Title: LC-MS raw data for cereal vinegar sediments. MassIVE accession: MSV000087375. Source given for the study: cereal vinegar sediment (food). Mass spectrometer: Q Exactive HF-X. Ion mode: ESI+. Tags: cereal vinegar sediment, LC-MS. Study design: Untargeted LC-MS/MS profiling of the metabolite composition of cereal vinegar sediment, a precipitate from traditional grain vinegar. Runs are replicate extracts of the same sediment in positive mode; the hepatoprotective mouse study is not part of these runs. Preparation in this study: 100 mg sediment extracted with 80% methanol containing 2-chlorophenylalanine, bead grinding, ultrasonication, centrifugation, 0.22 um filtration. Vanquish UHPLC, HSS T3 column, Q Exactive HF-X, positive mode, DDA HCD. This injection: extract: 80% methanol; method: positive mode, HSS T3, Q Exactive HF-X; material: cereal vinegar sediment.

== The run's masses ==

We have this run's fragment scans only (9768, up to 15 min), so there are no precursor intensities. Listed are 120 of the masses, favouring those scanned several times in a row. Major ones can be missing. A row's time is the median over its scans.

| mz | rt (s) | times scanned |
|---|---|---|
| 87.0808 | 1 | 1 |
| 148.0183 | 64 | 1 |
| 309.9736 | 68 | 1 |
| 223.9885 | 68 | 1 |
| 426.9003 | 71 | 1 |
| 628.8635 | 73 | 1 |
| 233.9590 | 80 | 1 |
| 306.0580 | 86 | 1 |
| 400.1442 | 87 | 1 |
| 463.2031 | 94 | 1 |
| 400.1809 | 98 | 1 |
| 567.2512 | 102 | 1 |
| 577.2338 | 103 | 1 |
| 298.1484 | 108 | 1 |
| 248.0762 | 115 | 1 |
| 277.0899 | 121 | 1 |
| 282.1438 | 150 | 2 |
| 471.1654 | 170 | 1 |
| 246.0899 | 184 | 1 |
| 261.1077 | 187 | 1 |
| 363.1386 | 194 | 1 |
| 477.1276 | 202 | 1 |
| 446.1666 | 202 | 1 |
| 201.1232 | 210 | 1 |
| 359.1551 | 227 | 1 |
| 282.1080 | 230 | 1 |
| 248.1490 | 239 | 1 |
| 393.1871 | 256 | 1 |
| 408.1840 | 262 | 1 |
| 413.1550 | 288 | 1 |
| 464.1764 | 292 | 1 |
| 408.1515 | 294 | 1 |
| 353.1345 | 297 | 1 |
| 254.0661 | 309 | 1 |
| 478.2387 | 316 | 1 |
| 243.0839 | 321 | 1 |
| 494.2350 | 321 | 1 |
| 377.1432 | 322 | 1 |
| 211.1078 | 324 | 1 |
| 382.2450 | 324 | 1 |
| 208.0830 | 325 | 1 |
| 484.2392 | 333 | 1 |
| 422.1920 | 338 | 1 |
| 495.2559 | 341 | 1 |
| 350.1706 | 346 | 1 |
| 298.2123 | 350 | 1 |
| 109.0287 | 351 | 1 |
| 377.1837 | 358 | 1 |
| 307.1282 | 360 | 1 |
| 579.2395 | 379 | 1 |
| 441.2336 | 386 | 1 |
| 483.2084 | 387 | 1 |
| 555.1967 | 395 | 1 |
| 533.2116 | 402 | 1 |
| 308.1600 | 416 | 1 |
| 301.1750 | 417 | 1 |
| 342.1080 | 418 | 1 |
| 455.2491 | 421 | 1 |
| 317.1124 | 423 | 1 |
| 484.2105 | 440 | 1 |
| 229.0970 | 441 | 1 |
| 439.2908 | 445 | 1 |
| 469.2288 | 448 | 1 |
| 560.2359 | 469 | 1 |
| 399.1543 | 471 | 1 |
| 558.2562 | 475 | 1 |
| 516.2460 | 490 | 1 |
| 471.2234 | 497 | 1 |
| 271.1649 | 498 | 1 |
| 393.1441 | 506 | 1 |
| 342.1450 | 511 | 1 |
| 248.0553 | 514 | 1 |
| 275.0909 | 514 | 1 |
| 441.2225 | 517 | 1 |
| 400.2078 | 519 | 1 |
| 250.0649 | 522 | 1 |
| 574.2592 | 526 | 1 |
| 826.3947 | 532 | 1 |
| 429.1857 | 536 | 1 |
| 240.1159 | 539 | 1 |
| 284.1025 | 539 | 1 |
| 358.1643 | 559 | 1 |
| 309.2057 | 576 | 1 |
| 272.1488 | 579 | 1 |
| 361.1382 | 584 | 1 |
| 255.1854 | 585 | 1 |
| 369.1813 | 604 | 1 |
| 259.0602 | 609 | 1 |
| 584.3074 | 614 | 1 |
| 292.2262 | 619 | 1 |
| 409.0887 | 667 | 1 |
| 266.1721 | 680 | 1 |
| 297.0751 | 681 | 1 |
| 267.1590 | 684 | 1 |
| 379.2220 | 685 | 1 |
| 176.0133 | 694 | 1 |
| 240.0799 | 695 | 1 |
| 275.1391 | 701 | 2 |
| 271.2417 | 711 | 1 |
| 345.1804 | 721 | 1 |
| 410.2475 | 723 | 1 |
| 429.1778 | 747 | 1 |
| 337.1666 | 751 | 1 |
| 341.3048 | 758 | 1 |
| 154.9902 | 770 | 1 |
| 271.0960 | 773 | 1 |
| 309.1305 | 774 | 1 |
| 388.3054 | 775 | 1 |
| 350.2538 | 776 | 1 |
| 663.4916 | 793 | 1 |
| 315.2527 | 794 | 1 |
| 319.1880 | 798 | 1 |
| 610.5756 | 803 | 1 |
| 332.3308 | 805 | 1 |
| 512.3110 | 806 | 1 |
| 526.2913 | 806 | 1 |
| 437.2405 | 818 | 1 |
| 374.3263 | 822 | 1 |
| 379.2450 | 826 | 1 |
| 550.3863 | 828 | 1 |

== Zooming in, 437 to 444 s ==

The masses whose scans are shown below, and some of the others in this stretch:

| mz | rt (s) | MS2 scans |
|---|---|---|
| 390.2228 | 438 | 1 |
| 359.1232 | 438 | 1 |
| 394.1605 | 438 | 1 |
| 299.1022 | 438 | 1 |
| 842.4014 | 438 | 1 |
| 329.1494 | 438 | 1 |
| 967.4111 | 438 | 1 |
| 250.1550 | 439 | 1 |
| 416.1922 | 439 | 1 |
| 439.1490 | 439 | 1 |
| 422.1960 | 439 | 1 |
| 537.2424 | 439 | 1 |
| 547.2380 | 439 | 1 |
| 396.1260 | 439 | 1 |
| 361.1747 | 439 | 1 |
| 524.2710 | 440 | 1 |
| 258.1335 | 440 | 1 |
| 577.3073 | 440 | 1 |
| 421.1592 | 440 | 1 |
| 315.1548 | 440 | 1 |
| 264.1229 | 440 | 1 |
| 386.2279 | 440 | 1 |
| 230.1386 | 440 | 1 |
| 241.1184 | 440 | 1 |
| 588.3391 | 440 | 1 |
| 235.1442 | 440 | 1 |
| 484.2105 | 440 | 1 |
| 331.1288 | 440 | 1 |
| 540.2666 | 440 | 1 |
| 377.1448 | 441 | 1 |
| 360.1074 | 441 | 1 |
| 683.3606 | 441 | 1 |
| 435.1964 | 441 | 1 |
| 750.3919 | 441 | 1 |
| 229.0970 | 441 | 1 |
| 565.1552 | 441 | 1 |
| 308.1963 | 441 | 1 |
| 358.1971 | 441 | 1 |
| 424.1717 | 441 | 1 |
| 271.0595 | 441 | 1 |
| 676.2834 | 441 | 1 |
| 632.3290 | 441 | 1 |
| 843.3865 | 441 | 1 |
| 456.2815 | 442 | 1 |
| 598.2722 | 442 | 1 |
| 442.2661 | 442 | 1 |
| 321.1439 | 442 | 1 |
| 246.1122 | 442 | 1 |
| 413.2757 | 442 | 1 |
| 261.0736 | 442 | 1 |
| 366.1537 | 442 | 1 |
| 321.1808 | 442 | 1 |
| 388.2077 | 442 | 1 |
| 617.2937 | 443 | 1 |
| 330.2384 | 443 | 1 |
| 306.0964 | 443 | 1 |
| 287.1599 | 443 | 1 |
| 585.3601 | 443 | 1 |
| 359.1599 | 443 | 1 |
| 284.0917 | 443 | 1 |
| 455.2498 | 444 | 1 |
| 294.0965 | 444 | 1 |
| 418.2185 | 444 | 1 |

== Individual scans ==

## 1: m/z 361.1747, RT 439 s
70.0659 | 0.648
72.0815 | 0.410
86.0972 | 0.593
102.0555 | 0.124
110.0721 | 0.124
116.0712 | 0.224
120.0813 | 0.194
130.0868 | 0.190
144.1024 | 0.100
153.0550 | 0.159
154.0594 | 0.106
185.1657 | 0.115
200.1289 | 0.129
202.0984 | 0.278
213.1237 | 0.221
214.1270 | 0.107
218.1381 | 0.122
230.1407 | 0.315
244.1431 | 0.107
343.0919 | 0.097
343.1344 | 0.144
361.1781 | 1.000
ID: Fragments with one fitting formula: 153.0550 C8H9O3+, 144.1024 C7H14NO2+, 130.0868 C6H12NO2+, 120.0813 C8H10N+, 116.0712 C5H10NO2+, 110.0721 C5H8N3+, 102.0555 C4H8NO2+, 86.0972 C5H12N+, 72.0815 C4H10N+, 70.0659 C4H8N+.

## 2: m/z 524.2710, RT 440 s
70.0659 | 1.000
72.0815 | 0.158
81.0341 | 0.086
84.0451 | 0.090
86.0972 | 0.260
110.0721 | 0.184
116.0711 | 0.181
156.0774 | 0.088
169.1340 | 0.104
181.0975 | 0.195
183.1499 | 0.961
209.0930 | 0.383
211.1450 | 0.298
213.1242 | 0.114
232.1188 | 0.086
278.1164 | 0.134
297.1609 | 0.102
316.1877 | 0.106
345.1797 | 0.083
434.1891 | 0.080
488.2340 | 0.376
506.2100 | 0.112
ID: Tentative composition C24H38N5O8+.
Annotated peaks: 316.1877 = C14H26N3O5+ | 297.1609 = C18H21N2O2+ | 278.1164 = C15H18O5+• | 232.1188 = C10H18NO5+ | 213.1242 = C10H17N2O3+ | 211.1450 = C11H19N2O2+ | 209.0930 = C10H13N2O3+ | 183.1499 = C10H19N2O+ | 181.0975 = C9H13N2O2+ | 169.1340 = C9H17N2O+ | 156.0774 = C6H10N3O2+ | 116.0711 = C5H10NO2+ | 110.0721 = C5H8N3+ | 86.0972 = C5H12N+ | 84.0451 = C4H6NO+ | 81.0341 = C5H5O+ | 72.0815 = C4H10N+ | 70.0659 = C4H8N+

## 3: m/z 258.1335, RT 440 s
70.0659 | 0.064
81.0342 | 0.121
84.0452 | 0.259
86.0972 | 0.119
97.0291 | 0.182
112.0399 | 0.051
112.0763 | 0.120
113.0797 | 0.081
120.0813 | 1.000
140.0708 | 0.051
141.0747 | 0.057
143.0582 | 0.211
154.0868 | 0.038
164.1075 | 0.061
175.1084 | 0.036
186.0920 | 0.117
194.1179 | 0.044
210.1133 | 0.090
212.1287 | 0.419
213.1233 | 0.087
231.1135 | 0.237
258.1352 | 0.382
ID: Ion formula C12H20NO5+; adduct and structure open.
Annotated peaks: 258.1352 = precursor | 212.1287 = C11H18NO3+ (loss of CH2O2) | 210.1133 = C11H16NO3+ (loss of CH4O2) | 194.1179 = C11H16NO2+ (loss of CH2O2 + H2O) | 186.0920 = C12H12NO+ | 164.1075 = C10H14NO+ (loss of C2H6O4) | 140.0708 = C7H10NO2+ (loss of C5H10O3) | 120.0813 = C8H10N+ (loss of C4H10O5) | 112.0763 = C6H10NO+ (loss of C6H10O4) | 112.0399 = C5H6NO2+ (loss of C7H14O3) | 97.0291 = C5H5O2+ (loss of C7H15NO3) | 86.0972 = C5H12N+ (loss of C7H8O5) | 84.0452 = C4H6NO+ (loss of C8H14O4) | 81.0342 = C5H5O+ (loss of C7H15NO4) | 70.0659 = C4H8N+ (loss of C8H12O5)

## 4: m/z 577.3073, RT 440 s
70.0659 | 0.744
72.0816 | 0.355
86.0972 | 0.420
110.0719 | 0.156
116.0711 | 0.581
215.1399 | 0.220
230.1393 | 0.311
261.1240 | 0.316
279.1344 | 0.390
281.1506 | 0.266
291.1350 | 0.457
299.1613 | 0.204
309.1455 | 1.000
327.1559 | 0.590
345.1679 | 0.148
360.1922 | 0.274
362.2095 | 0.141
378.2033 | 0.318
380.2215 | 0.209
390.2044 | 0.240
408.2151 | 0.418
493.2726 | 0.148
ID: Fragments with one fitting formula: 116.0711 C5H10NO2+, 110.0719 C5H8N3+, 86.0972 C5H12N+, 72.0816 C4H10N+, 70.0659 C4H8N+.

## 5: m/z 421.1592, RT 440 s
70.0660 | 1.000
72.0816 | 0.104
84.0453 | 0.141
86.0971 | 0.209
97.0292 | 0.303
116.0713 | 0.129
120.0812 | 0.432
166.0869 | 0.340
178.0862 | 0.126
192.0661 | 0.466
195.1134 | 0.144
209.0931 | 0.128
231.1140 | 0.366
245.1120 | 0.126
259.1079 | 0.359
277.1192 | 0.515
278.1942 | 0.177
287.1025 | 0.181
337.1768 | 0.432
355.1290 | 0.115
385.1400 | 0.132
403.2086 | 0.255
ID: Precursor loses 2 H2O to 385.1400, C6H10O5 to 259.1079. Fragments with one fitting formula: 120.0812 C8H10N+, 116.0713 C5H10NO2+, 97.0292 C5H5O2+, 86.0971 C5H12N+, 72.0816 C4H10N+.

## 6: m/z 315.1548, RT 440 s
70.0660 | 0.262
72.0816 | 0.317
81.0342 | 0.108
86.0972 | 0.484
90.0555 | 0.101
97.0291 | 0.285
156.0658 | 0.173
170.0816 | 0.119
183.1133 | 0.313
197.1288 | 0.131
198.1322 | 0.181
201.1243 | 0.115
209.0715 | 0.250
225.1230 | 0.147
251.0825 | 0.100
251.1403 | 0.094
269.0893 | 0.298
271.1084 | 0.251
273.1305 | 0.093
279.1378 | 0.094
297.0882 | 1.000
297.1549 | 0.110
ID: Ion formula C14H23N2O6+; adduct and structure open. Another ion of the same compound would help confirm this.
Annotated peaks: 251.1403 = C13H19N2O3+ (loss of CH2O2 + H2O) | 201.1243 = C9H17N2O3+ (loss of C5H6O3) | 197.1288 = C10H17N2O2+ (loss of C4H6O4) | 183.1133 = C9H15N2O2+ (loss of C5H8O4) | 170.0816 = C8H12NO3+ (loss of C6H11NO3) | 156.0658 = C7H10NO3+ (loss of C7H13NO3) | 97.0291 = C5H5O2+ | 90.0555 = C3H8NO2+ | 86.0972 = C5H12N+ | 81.0342 = C5H5O+ | 72.0816 = C4H10N+ | 70.0660 = C4H8N+

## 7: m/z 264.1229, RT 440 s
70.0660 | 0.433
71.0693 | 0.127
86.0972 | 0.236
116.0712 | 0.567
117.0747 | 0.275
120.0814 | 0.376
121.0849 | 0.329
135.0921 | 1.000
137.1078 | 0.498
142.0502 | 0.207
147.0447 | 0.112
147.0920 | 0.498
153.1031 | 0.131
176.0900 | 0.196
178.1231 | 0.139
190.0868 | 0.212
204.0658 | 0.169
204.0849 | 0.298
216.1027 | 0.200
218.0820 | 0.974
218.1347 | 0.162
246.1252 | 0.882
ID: Precursor loses C2H6O to 218.0820, C3H2O3 to 178.1231. Fragments with one fitting formula: 153.1031 C8H13N2O+, 147.0920 C9H11N2+, 142.0502 C6H8NO3+, 135.0921 C8H11N2+, 120.0814 C8H10N+, 116.0712 C5H10NO2+, 86.0972 C5H12N+, 70.0660 C4H8N+.

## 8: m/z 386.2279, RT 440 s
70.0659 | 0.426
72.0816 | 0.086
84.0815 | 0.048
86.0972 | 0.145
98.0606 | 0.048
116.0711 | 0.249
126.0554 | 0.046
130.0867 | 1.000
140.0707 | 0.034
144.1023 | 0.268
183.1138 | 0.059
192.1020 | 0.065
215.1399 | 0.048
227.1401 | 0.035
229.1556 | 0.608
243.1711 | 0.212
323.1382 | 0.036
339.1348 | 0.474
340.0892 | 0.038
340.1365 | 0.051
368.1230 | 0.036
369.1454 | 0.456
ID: Ion C18H32N3O6+, likely [M+H]+ of C18H31N3O6; structure open.
Annotated peaks: 243.1711 = C12H23N2O3+ (loss of C6H9NO3) | 229.1556 = C11H21N2O3+ (loss of C7H11NO3) | 215.1399 = C10H19N2O3+ (loss of C8H13NO3) | 192.1020 = C11H14NO2+ (loss of C7H18N2O4) | 183.1138 = C9H15N2O2+ | 144.1023 = C7H14NO2+ | 130.0867 = C6H12NO2+ | 126.0554 = C6H8NO2+ | 116.0711 = C5H10NO2+ | 98.0606 = C5H8NO+ | 86.0972 = C5H12N+ | 84.0815 = C5H10N+ | 72.0816 = C4H10N+ | 70.0659 = C4H8N+

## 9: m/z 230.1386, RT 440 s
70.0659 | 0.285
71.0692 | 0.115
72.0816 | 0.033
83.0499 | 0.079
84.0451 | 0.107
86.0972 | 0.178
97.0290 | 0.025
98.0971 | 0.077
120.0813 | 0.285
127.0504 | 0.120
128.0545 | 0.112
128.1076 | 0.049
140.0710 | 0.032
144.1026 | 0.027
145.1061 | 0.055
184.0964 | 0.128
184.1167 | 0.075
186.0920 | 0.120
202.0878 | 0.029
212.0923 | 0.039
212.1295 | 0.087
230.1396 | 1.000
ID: Ion formula C11H20NO4+; adduct and structure open.
Annotated peaks: 230.1396 = precursor | 212.1295 = C11H18NO3+ (loss of H2O) | 144.1026 = C7H14NO2+ (loss of C4H6O2) | 140.0710 = C7H10NO2+ (loss of C4H10O2) | 128.1076 = C7H14NO+ (loss of C4H6O3) | 120.0813 = C8H10N+ | 98.0971 = C6H12N+ (loss of C5H8O4) | 97.0290 = C5H5O2+ (loss of C6H15NO2) | 86.0972 = C5H12N+ (loss of C6H8O4) | 84.0451 = C4H6NO+ (loss of C7H14O3) | 83.0499 = C5H7O+ (loss of C6H13NO3) | 72.0816 = C4H10N+ (loss of C7H10O4) | 70.0659 = C4H8N+ (loss of C7H12O4)

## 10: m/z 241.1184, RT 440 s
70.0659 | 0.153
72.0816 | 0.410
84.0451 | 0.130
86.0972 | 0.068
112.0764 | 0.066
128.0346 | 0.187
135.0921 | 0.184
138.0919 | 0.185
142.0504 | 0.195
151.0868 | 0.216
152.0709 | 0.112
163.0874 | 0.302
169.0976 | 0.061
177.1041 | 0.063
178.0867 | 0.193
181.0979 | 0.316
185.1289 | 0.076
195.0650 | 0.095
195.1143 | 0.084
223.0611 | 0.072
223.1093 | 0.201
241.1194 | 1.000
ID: Ion formula C11H17N2O4+; adduct and structure open.
Annotated peaks: 241.1194 = precursor | 223.1093 = C11H15N2O3+ (loss of H2O) | 195.1143 = C10H15N2O2+ (loss of CH2O2) | 185.1289 = C9H17N2O2+ (loss of C2O2) | 181.0979 = C9H13N2O2+ (loss of C2H4O2) | 178.0867 = C10H12NO2+ (loss of CH5NO2) | 169.0976 = C8H13N2O2+ (loss of C3H4O2) | 163.0874 = C9H11N2O+ (loss of C2H6O3) | 152.0709 = C8H10NO2+ (loss of C3H7NO2) | 151.0868 = C8H11N2O+ (loss of C3H6O3) | 142.0504 = C6H8NO3+ (loss of C5H9NO) | 138.0919 = C8H12NO+ (loss of C3H5NO3) | 135.0921 = C8H11N2+ (loss of C3H6O4) | 128.0346 = C5H6NO3+ (loss of C6H11NO) | 112.0764 = C6H10NO+ (loss of C5H7NO3) | 86.0972 = C5H12N+ (loss of C6H5NO4) | 84.0451 = C4H6NO+ (loss of C7H11NO3) | 72.0816 = C4H10N+ (loss of C7H7NO4) | 70.0659 = C4H8N+ (loss of C7H9NO4)

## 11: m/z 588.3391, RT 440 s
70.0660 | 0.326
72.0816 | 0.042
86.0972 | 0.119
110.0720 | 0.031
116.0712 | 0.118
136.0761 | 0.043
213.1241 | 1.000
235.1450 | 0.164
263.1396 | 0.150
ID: Ion formula C30H46N5O7+; adduct and structure open.
Annotated peaks: 263.1396 = C14H19N2O3+ | 235.1450 = C13H19N2O2+ | 213.1241 = C10H17N2O3+ | 136.0761 = C8H10NO+ | 116.0712 = C5H10NO2+ | 86.0972 = C5H12N+ | 72.0816 = C4H10N+ | 70.0660 = C4H8N+

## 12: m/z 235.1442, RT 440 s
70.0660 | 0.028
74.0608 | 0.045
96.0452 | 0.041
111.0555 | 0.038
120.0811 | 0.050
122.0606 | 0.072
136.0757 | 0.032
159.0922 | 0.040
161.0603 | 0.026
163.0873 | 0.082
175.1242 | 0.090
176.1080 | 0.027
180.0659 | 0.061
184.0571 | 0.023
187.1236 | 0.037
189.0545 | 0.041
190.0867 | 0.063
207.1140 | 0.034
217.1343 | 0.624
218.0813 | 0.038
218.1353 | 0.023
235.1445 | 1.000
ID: Ion formula C13H19N2O2+; adduct and structure open.
Annotated peaks: 235.1445 = precursor | 217.1343 = C13H17N2O+ (loss of H2O) | 207.1140 = C11H15N2O2+ (loss of C2H4) | 190.0867 = C11H12NO2+ (loss of C2H7N) | 187.1236 = C12H15N2+ (loss of CH4O2) | 176.1080 = C11H14NO+ (loss of C2H5NO) | 175.1242 = C11H15N2+ (loss of C2H4O2) | 163.0873 = C9H11N2O+ (loss of C4H8O) | 161.0603 = C10H9O2+ (loss of C3H10N2) | 159.0922 = C10H11N2+ (loss of C3H8O2) | 136.0757 = C8H10NO+ (loss of C5H9NO) | 122.0606 = C7H8NO+ (loss of C6H11NO) | 120.0811 = C8H10N+ (loss of C5H9NO2) | 111.0555 = C5H7N2O+ (loss of C8H12O) | 96.0452 = C5H6NO+ (loss of C8H13NO) | 74.0608 = C3H8NO+ (loss of C10H11NO) | 70.0660 = C4H8N+ (loss of C9H11NO2)

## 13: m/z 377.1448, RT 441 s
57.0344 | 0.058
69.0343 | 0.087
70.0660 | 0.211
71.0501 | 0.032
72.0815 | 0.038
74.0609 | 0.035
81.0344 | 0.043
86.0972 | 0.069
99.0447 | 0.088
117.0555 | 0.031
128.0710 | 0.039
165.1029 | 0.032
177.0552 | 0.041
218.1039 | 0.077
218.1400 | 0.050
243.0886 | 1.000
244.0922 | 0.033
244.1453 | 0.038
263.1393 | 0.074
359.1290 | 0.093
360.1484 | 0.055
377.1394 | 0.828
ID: [M+H]+ of C17H20N4O6. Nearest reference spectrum Riboflavin, Cc1cc2nc3c(=O)[nH]c(=O)nc-3n(CC(O)C(O)C(O)CO)c2cc1C; the fit is partial, so an isomer is as likely.
Annotated peaks: 243.0886 = C12H11N4O2+ (loss of C5H10O4) | 117.0555 = C5H9O3+ | 99.0447 = C5H7O2+ | 81.0344 = C5H5O+ | 71.0501 = C4H7O+ | 69.0343 = C4H5O+ | 57.0344 = C3H5O+

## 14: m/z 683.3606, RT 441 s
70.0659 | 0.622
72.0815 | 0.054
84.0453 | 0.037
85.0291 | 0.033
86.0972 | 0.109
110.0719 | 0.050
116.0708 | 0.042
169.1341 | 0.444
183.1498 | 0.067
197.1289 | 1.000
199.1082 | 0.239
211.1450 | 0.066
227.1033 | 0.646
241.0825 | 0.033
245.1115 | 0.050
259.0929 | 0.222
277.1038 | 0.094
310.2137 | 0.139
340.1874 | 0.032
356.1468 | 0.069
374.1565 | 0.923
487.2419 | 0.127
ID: Ion C31H51N6O11+, likely [M+H]+ of C31H50N6O11; structure open.
Annotated peaks: 487.2419 = C21H35N4O9+ (loss of C10H16N2O2) | 356.1468 = C15H22N3O7+ | 310.2137 = C16H28N3O3+ | 277.1038 = C10H17N2O7+ | 259.0929 = C10H15N2O6+ | 227.1033 = C10H15N2O4+ | 211.1450 = C11H19N2O2+ | 199.1082 = C9H15N2O3+ | 197.1289 = C10H17N2O2+ | 183.1498 = C10H19N2O+ | 169.1341 = C9H17N2O+ | 116.0708 = C5H10NO2+ | 110.0719 = C5H8N3+ | 86.0972 = C5H12N+ | 72.0815 = C4H10N+ | 70.0659 = C4H8N+

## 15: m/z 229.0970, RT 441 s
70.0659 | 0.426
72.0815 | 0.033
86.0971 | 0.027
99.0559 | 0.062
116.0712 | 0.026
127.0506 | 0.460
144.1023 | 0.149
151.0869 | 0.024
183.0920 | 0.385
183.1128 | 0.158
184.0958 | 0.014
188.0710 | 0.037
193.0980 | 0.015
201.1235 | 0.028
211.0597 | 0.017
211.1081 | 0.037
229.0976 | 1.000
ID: Tentative composition C13H13N2O2+.
Annotated peaks: 229.0976 = precursor | 188.0710 = C11H10NO2+ (loss of C2H3N) | 183.0920 = C12H11N2+ (loss of CH2O2) | 127.0506 = C5H7N2O2+ (loss of C8H6) | 99.0559 = C4H7N2O+ (loss of C9H6O) | 70.0659 = C4H8N+ (loss of C9H5NO2)

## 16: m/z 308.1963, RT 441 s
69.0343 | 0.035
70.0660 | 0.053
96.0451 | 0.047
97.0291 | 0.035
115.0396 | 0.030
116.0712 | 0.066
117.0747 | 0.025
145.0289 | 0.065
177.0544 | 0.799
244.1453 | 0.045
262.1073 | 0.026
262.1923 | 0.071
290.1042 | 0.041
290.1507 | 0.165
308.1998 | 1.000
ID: Tentative composition C16H26N3O3+.
Annotated peaks: 308.1998 = precursor | 262.1923 = C15H24N3O+ (loss of CH2O2) | 244.1453 = C14H18N3O+ | 145.0289 = C9H5O2+ | 116.0712 = C5H10NO2+ (loss of C11H16N2O) | 97.0291 = C5H5O2+ | 96.0451 = C5H6NO+ | 70.0660 = C4H8N+ | 69.0343 = C4H5O+

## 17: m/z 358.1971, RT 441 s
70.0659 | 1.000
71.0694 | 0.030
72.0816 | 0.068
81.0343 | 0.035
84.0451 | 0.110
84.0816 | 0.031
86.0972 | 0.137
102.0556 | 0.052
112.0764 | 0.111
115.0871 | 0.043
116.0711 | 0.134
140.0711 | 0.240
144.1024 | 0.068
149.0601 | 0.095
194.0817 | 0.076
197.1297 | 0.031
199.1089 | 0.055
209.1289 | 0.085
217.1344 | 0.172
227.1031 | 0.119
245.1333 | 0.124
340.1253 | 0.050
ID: Ion C16H28N3O6+, likely [M+H]+ of C16H27N3O6; structure open.
Annotated peaks: 227.1031 = C10H15N2O4+ (loss of C6H13NO2) | 217.1344 = C13H17N2O+ | 209.1289 = C11H17N2O2+ (loss of C5H11NO4) | 199.1089 = C9H15N2O3+ (loss of C7H13NO3) | 194.0817 = C10H12NO3+ (loss of C6H16N2O3) | 149.0601 = C9H9O2+ | 144.1024 = C7H14NO2+ | 140.0711 = C7H10NO2+ | 116.0711 = C5H10NO2+ | 115.0871 = C5H11N2O+ | 112.0764 = C6H10NO+ | 102.0556 = C4H8NO2+ | 86.0972 = C5H12N+ | 84.0451 = C4H6NO+ | 72.0816 = C4H10N+ | 70.0659 = C4H8N+

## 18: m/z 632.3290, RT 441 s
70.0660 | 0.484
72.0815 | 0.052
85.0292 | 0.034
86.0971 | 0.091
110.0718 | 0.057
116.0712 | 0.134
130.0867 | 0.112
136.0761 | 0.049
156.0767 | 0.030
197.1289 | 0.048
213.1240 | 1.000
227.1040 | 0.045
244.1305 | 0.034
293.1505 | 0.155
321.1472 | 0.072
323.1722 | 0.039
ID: Ion formula C31H46N5O9+; adduct and structure open.
Annotated peaks: 293.1505 = C15H21N2O4+ | 227.1040 = C10H15N2O4+ | 213.1240 = C10H17N2O3+ | 197.1289 = C10H17N2O2+ | 136.0761 = C8H10NO+ | 130.0867 = C6H12NO2+ | 116.0712 = C5H10NO2+ | 110.0718 = C5H8N3+ | 86.0971 = C5H12N+ | 72.0815 = C4H10N+ | 70.0660 = C4H8N+

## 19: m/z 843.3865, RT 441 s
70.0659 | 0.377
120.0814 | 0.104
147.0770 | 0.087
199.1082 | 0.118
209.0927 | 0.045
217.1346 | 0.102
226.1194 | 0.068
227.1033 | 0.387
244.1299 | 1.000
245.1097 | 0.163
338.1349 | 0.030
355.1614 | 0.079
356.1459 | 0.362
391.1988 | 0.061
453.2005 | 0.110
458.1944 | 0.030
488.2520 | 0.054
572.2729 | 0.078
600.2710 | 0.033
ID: Ion C39H55N8O13+, likely [M+H]+ of C39H54N8O13; structure open.
Annotated peaks: 355.1614 = C14H27O10+ | 245.1097 = C5H17N4O7+ | 244.1299 = C10H18N3O4+ | 227.1033 = C10H15N2O4+ | 226.1194 = C10H16N3O3+ | 217.1346 = C13H17N2O+ | 209.0927 = C10H13N2O3+ | 199.1082 = C9H15N2O3+ | 147.0770 = C5H11N2O3+ | 120.0814 = C8H10N+ | 70.0659 = C4H8N+

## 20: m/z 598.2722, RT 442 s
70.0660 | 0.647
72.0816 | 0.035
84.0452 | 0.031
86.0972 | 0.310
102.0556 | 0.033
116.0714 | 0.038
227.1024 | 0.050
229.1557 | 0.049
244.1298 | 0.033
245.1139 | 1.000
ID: Ion formula C26H40N5O11+; adduct and structure open.
Annotated peaks: 245.1139 = C10H17N2O5+ | 229.1557 = C11H21N2O3+ | 86.0972 = C5H12N+ | 70.0660 = C4H8N+

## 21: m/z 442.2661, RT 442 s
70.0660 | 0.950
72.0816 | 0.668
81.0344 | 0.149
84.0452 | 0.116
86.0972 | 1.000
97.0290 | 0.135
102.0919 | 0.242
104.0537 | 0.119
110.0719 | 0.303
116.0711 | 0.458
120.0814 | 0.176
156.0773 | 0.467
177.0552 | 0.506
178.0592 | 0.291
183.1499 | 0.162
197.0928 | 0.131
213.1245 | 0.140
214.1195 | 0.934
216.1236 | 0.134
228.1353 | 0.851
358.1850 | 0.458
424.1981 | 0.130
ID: Ion C20H36N5O6+, likely [M+H]+ of C20H35N5O6; structure open.
Annotated peaks: 228.1353 = C10H18N3O3+ | 214.1195 = C9H16N3O3+ | 213.1245 = C10H17N2O3+ | 197.0928 = C9H13N2O3+ | 183.1499 = C10H19N2O+ | 177.0552 = C10H9O3+ | 156.0773 = C6H10N3O2+ | 120.0814 = C8H10N+ | 116.0711 = C5H10NO2+ | 110.0719 = C5H8N3+ | 102.0919 = C5H12NO+ | 97.0290 = C5H5O2+ | 86.0972 = C5H12N+ | 84.0452 = C4H6NO+ | 81.0344 = C5H5O+ | 72.0816 = C4H10N+ | 70.0660 = C4H8N+

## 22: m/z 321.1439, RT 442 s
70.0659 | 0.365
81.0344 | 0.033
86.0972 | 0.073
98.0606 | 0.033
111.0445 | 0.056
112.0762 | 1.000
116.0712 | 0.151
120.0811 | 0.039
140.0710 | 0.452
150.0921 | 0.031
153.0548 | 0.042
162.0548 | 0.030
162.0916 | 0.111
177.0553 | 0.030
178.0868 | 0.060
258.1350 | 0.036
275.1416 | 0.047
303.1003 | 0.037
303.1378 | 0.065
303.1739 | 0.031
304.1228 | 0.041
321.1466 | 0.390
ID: Ion C16H21N2O5+, likely [M+H]+ of C16H20N2O5; structure open.
Annotated peaks: 321.1466 = precursor | 178.0868 = C10H12NO2+ (loss of C6H9NO3) | 162.0916 = C10H12NO+ (loss of C6H9NO4) | 153.0548 = C8H9O3+ (loss of C8H12N2O2) | 140.0710 = C7H10NO2+ (loss of C9H11NO3) | 116.0712 = C5H10NO2+ | 112.0762 = C6H10NO+ | 111.0445 = C6H7O2+ | 86.0972 = C5H12N+ | 70.0659 = C4H8N+
Chance of each structure for C16H20N2O5 [M+H]+: 0.08 CC(=O)N1CCCC1C(=O)NC(Cc1ccc(O)cc1)C(=O)O (in silico) | 0.07 CC(=O)NC(Cc1ccc(O)cc1)C(=O)N1CCCC1C(=O)O (in silico) | 0.85 not listed

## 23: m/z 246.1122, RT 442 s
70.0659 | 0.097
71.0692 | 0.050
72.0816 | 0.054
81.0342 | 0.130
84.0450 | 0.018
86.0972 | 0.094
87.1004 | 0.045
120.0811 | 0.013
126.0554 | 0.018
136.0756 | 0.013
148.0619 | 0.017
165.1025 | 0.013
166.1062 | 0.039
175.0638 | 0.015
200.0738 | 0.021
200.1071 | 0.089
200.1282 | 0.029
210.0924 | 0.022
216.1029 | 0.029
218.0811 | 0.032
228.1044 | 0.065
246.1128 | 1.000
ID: Ion formula C14H16NO3+; adduct and structure open.
Annotated peaks: 246.1128 = precursor | 218.0811 = C12H12NO3+ (loss of C2H4) | 216.1029 = C13H14NO2+ (loss of CH2O) | 210.0924 = C14H12NO+ (loss of 2 H2O) | 200.1071 = C13H14NO+ (loss of CH2O2) | 175.0638 = C10H9NO2+• | 136.0756 = C8H10NO+ (loss of C6H6O2) | 126.0554 = C6H8NO2+ (loss of C8H8O) | 120.0811 = C8H10N+ (loss of C6H6O3) | 84.0450 = C4H6NO+ (loss of C10H10O2) | 81.0342 = C5H5O+ (loss of C9H11NO2) | 72.0816 = C4H10N+ (loss of C10H6O3) | 70.0659 = C4H8N+ (loss of C10H8O3)

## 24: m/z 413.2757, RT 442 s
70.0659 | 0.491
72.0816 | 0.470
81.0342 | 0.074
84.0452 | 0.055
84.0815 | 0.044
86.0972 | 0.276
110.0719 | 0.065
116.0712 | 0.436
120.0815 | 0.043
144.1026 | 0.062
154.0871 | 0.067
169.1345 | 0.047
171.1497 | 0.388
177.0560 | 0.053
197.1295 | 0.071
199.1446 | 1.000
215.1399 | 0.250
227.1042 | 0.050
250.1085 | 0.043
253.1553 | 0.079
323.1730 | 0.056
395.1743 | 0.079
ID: Ion C20H37N4O5+, likely [M+H]+ of C20H36N4O5; structure open.
Annotated peaks: 253.1553 = C13H21N2O3+ (loss of C7H16N2O2) | 227.1042 = C10H15N2O4+ (loss of C10H22N2O) | 215.1399 = C10H19N2O3+ (loss of C10H18N2O2) | 199.1446 = C10H19N2O2+ | 197.1295 = C10H17N2O2+ | 177.0560 = C10H9O3+ | 171.1497 = C9H19N2O+ | 169.1345 = C9H17N2O+ | 154.0871 = C8H12NO2+ | 144.1026 = C7H14NO2+ | 120.0815 = C8H10N+ | 116.0712 = C5H10NO2+ | 110.0719 = C5H8N3+ | 86.0972 = C5H12N+ | 84.0815 = C5H10N+ | 84.0452 = C4H6NO+ | 81.0342 = C5H5O+ | 72.0816 = C4H10N+ | 70.0659 = C4H8N+

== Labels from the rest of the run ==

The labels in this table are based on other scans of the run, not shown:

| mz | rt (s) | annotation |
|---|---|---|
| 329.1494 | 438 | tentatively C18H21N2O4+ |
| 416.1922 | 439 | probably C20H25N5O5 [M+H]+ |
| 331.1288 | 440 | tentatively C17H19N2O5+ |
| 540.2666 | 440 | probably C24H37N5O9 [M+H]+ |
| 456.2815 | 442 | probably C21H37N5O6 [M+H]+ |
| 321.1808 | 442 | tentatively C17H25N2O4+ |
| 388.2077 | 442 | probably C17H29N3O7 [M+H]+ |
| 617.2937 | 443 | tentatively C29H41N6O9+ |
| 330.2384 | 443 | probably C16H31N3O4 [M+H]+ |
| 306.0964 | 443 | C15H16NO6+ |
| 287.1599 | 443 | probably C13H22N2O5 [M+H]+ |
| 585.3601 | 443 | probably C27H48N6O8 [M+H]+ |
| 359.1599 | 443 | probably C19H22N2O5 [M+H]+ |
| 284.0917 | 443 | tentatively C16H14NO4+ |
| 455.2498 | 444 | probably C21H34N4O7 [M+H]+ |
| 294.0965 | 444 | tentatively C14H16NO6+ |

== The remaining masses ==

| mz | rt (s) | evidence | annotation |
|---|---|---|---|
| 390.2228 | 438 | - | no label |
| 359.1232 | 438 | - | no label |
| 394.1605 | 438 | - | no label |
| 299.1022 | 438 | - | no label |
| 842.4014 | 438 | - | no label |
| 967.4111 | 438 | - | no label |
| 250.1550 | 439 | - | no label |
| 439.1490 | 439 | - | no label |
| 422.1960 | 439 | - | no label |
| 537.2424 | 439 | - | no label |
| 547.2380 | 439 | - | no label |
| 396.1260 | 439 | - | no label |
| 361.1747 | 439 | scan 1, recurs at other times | no label (perhaps background, or a peak's tail) |
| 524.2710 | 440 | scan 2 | tentatively C24H38N5O8+ |
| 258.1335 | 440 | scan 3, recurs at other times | C12H20NO5+ (perhaps background, or a peak's tail) |
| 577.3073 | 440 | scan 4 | no label |
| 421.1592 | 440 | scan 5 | no label |
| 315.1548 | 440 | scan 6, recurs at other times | probably C14H23N2O6+ (perhaps background, or a peak's tail) |
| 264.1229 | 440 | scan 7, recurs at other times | no label (perhaps background, or a peak's tail) |
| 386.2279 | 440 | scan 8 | probably C18H31N3O6 [M+H]+ |
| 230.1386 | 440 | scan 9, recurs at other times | C11H20NO4+ (perhaps background, or a peak's tail) |
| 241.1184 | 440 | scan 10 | C11H17N2O4+ |
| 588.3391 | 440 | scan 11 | C30H46N5O7+ |
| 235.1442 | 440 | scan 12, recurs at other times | C13H19N2O2+ (perhaps background, or a peak's tail) |
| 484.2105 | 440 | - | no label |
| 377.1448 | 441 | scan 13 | tentatively Riboflavin or an isomer, C17H20N4O6 [M+H]+ |
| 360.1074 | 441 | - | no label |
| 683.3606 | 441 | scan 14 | probably C31H50N6O11 [M+H]+ |
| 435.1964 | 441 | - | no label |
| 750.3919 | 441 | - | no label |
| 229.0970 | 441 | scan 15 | tentatively C13H13N2O2+ |
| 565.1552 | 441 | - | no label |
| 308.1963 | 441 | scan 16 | tentatively C16H26N3O3+ |
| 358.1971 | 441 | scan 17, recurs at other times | probably C16H27N3O6 [M+H]+ (perhaps background, or a peak's tail) |
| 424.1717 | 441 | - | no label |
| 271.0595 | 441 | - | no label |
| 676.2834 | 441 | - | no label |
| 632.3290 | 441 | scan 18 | C31H46N5O9+ |
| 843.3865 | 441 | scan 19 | probably C39H54N8O13 [M+H]+ |
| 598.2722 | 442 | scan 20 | C26H40N5O11+ |
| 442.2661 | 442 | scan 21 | probably C20H35N5O6 [M+H]+ |
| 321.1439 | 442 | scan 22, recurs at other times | probably C16H20N2O5 [M+H]+ (perhaps background, or a peak's tail) |
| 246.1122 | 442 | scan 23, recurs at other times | C14H16NO3+ (perhaps background, or a peak's tail) |
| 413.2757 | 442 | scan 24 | probably C20H36N4O5 [M+H]+ |
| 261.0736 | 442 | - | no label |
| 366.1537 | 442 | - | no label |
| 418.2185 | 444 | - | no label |